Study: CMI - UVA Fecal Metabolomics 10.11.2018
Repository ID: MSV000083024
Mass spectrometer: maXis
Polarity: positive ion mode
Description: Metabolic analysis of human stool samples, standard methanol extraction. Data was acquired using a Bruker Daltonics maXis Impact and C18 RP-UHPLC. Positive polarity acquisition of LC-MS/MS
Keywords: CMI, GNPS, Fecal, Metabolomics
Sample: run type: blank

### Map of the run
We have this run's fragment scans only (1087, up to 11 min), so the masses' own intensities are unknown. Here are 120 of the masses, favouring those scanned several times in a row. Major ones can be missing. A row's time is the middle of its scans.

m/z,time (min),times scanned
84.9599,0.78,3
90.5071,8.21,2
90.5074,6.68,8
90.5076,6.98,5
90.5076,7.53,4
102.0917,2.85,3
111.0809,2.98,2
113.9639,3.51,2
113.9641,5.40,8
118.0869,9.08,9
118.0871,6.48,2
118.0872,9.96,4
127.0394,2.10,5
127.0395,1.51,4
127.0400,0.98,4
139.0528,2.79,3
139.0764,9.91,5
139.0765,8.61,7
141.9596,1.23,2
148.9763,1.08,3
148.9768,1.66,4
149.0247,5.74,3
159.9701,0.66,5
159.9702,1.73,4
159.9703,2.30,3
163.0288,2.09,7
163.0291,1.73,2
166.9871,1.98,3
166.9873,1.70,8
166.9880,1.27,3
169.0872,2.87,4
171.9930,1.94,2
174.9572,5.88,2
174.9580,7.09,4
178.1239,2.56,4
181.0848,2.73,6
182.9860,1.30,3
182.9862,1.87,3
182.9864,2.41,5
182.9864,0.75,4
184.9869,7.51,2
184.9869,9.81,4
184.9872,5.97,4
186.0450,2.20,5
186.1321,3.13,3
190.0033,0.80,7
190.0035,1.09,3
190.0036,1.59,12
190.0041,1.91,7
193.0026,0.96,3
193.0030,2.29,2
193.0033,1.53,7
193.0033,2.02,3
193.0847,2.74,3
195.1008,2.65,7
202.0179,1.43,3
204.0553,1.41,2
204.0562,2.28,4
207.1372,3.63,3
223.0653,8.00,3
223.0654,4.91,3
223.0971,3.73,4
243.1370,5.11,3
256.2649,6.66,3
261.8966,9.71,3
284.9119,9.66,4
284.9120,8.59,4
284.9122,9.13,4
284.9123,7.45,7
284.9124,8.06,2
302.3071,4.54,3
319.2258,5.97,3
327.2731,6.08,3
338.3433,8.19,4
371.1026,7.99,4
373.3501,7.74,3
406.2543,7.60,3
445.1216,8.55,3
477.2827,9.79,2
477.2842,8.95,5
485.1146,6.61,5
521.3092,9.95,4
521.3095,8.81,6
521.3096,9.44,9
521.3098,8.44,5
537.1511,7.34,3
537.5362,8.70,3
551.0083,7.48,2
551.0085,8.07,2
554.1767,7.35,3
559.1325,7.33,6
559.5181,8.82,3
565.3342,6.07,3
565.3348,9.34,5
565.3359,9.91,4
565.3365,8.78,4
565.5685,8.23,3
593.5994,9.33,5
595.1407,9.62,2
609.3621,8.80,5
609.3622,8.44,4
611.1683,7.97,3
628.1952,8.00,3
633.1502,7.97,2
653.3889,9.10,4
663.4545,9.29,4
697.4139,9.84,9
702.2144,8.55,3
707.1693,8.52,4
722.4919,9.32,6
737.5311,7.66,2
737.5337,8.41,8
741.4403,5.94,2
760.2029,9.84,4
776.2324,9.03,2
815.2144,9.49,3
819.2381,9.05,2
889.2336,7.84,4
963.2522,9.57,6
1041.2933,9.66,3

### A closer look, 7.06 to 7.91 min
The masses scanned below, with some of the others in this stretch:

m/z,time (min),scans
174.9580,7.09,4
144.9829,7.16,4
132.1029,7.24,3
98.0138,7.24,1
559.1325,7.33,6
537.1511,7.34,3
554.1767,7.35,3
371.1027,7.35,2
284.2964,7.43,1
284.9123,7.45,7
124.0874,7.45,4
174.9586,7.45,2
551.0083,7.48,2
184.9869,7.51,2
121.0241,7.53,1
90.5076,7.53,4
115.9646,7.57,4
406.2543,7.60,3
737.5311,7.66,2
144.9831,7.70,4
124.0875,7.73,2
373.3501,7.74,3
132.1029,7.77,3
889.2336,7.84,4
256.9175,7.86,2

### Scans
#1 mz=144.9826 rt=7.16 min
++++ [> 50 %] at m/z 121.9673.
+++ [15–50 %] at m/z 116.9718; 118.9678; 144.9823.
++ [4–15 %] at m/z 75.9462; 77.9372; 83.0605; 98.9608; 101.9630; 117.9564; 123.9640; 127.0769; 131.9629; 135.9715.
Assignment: Reads as inorganic or metal-containing ion.

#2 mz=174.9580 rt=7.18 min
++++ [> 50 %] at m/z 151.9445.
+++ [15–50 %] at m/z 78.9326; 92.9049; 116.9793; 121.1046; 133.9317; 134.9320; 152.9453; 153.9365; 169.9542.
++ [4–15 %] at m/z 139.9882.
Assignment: Reads as inorganic or metal-containing ion. This scan alone may not settle the call.

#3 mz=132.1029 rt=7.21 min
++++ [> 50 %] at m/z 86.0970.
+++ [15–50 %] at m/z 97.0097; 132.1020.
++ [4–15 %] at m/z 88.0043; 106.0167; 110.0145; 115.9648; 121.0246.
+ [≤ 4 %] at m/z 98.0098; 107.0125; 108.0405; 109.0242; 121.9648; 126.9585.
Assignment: Likely formula C6H13NO2 ([M+H]+, ion C6H14NO2+). This scan alone may not settle the call.
Possible structures for C6H13NO2 [M+H]+ (probability): Leucine, CC(C)CC(N)C(=O)O (0.09); Isoleucine, CCC(C)C(N)C(=O)O (0.03); other (0.88)
Assigned peaks: 132.1020: C6H14NO2+ precursor; 86.0970: C5H12N+ loss of CH2O2

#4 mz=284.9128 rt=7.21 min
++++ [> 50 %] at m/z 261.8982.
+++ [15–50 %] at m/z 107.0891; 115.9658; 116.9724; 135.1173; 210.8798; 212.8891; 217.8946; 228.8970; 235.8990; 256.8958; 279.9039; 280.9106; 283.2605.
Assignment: No confident match or formula.

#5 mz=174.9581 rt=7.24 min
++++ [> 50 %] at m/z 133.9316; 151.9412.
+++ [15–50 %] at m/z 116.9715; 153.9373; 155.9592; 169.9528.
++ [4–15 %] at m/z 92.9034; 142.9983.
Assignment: Reads as inorganic or metal-containing ion.

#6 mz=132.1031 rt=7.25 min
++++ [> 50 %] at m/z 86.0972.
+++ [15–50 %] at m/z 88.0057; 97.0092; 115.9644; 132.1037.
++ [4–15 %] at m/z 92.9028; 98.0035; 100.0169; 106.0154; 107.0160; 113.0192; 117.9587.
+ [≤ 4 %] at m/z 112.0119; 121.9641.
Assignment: Likely formula C6H13NO2 ([M+H]+, ion C6H14NO2+). This scan alone may not settle the call.
Possible structures for C6H13NO2 [M+H]+ (probability): Leucine, CC(C)CC(N)C(=O)O (0.09); Isoleucine, CCC(C)C(N)C(=O)O (0.03); other (0.88)
Assigned peaks: 132.1037: C6H14NO2+ precursor; 86.0972: C5H12N+ loss of CH2O2

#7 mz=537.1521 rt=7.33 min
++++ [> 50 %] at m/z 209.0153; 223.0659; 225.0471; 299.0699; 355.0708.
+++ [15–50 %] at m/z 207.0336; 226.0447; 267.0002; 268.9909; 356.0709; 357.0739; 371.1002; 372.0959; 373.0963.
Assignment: Reads as siloxane background ion. This scan alone may not settle the call.

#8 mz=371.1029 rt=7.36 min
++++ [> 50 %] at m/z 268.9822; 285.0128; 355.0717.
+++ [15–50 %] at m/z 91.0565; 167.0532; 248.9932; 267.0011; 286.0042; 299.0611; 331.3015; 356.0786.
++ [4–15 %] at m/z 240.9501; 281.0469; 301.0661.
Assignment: Reads as siloxane background ion.

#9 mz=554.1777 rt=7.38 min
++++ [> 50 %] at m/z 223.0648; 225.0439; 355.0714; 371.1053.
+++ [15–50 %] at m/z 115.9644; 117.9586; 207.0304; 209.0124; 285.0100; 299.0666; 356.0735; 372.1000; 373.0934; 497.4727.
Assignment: Reads as siloxane background ion. This scan alone may not settle the call.

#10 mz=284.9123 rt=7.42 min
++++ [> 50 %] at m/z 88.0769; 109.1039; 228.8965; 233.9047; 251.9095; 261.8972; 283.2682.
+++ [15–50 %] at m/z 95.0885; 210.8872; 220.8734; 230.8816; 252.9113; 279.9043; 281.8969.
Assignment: Losses from the precursor: 3 H2O to 230.8816.

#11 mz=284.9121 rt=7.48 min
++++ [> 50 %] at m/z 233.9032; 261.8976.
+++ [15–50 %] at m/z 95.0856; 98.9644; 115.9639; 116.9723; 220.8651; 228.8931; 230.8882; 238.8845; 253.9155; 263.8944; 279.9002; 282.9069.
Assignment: No annotation.

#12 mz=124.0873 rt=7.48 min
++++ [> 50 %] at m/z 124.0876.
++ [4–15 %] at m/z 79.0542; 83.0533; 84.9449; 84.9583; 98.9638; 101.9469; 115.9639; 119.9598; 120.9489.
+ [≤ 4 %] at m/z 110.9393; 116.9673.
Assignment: Ion formula probably C6H10N3+.

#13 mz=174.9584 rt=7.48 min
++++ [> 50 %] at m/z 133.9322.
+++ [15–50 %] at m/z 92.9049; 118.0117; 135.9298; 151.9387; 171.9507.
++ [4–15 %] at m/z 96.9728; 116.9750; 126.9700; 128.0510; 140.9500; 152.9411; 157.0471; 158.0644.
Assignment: Reads as inorganic or metal-containing ion.

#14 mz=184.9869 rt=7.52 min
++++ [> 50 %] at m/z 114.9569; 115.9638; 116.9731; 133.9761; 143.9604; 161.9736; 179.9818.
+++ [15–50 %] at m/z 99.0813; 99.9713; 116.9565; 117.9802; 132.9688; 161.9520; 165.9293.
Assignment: Reads as inorganic or metal-containing ion. This scan alone may not settle the call.

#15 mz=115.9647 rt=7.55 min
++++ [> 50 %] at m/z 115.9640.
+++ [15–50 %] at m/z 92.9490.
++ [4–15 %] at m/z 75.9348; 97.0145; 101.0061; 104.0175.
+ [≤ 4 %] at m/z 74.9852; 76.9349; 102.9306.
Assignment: Reads as inorganic or metal-containing ion.

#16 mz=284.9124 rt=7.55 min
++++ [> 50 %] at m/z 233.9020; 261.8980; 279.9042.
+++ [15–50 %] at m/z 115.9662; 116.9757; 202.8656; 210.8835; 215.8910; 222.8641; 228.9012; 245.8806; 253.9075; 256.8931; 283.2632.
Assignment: Reads as inorganic or metal-containing ion. This scan alone may not settle the call.

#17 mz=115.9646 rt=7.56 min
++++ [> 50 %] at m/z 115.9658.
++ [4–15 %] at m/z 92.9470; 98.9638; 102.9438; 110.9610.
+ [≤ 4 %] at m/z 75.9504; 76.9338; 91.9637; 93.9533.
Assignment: Reads as inorganic or metal-containing ion.

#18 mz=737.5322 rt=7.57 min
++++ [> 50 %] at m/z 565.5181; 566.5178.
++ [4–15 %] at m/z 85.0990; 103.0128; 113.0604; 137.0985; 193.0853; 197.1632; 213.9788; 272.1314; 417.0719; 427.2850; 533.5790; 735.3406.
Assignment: Ion formula probably C39H78O10P+.
Assigned peaks: 565.5181: C36H69O4+; 427.2850: C20H44O7P+; 193.0853: C11H13O3+; 113.0604: C6H9O2+

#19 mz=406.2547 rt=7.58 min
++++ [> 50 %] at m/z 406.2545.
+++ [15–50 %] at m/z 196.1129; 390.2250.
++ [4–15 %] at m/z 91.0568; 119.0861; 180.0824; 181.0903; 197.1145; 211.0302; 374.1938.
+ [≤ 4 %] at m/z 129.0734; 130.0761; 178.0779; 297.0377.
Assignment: [M+H]+ of C30H31N; best candidate, uncertain: diAMS, CC(C)(c1ccccc1)c1ccc(Nc2ccc(C(C)(C)c3ccccc3)cc2)cc1.
Possible structures for C30H31N [M+H]+ (probability): diAMS, CC(C)(c1ccccc1)c1ccc(Nc2ccc(C(C)(C)c3ccccc3)cc2)cc1 (0.52); CCCCc1ccc(-c2ccc(N(c3ccccc3C)c3ccccc3C)cc2)cc1 (0.03); other (0.45)
Assigned peaks: 406.2545: C30H32N+ precursor; 390.2250: C29H28N+ loss of CH4; 196.1129: C14H14N+; 181.0903: C13H11N+•; 180.0824: C13H10N+; 178.0779: C14H10+•; 119.0861: C9H11+

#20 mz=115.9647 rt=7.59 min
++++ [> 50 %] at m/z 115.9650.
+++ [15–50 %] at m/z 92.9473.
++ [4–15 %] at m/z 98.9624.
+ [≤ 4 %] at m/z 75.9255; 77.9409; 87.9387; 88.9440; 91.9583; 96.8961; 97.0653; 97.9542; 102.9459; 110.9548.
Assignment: Reads as inorganic or metal-containing ion.

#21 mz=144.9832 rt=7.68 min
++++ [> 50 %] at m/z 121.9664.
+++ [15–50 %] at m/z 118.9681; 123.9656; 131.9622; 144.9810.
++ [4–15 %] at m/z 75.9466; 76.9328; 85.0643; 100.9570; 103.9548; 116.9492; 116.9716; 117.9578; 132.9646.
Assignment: Reads as inorganic or metal-containing ion. This scan alone may not settle the call.

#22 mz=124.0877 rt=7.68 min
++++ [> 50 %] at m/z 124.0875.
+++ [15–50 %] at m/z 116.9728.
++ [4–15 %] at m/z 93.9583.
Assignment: Ion formula probably C6H10N3+. This scan alone may not settle the call.

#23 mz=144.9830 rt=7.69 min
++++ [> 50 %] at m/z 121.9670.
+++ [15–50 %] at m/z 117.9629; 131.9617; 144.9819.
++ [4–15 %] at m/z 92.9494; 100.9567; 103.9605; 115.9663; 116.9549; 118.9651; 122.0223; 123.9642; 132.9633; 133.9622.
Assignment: Reads as inorganic or metal-containing ion.

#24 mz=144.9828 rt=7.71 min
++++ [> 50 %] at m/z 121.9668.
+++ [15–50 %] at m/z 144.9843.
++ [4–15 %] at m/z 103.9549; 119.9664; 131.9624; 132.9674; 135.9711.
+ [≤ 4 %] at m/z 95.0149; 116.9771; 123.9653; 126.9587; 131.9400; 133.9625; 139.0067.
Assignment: Reads as chromium adduct ion (CrC2H7NO3+).

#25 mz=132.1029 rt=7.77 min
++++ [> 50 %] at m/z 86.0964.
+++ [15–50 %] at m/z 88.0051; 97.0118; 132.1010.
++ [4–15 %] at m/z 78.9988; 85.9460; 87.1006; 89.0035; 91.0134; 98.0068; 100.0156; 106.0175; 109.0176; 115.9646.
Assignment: Tentatively Leucine, CC(C)CC(N)C(=O)O or a related isomer (C6H13NO2, [M+H]+). This scan alone may not settle the call.
Assigned peaks: 132.1010: C6H14NO2+ precursor; 86.0964: C5H12N+ loss of CH2O2

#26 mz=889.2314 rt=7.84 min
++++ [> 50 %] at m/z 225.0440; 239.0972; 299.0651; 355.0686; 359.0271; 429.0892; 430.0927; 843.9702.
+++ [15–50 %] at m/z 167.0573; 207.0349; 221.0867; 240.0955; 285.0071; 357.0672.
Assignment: Reads as siloxane background ion. This scan alone may not settle the call.

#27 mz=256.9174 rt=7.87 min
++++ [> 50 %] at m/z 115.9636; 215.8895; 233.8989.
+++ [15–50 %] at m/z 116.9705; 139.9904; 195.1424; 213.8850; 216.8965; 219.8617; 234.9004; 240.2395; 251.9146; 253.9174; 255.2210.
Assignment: No confident match or formula.

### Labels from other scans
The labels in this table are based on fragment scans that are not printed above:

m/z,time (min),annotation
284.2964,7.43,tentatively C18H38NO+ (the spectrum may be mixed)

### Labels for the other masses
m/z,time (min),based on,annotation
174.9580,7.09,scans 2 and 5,probably an inorganic or metal-containing ion
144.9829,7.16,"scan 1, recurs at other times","probably an inorganic or metal-containing ion (perhaps background, or a peak's tail)"
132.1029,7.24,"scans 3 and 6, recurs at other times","probably C6H13NO2 [M+H]+ (perhaps background, or a peak's tail)"
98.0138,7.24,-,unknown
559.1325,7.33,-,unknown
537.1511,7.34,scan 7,probably a siloxane background ion
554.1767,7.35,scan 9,probably a siloxane background ion
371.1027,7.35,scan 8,probably a siloxane background ion
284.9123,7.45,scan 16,probably an inorganic or metal-containing ion
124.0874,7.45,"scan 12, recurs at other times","tentatively C6H10N3+ (perhaps background, or a peak's tail)"
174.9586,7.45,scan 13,probably an inorganic or metal-containing ion
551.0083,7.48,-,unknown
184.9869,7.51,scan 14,probably an inorganic or metal-containing ion
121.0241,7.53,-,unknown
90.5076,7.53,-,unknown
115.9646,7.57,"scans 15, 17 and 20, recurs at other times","probably an inorganic or metal-containing ion (perhaps background, or a peak's tail)"
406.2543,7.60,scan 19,"tentatively diAMS, C30H31N [M+H]+, usually a lab contaminant"
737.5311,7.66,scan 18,tentatively C39H78O10P+
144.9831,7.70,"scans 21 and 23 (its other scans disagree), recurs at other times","probably an inorganic or metal-containing ion (perhaps background, or a peak's tail)"
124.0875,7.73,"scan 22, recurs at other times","tentatively C6H10N3+ (perhaps background, or a peak's tail)"
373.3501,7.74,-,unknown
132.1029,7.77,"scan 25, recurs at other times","tentatively Leucine or an isomer, C6H13NO2 [M+H]+ (perhaps background, or a peak's tail)"
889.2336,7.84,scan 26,probably a siloxane background ion
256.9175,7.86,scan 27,unknown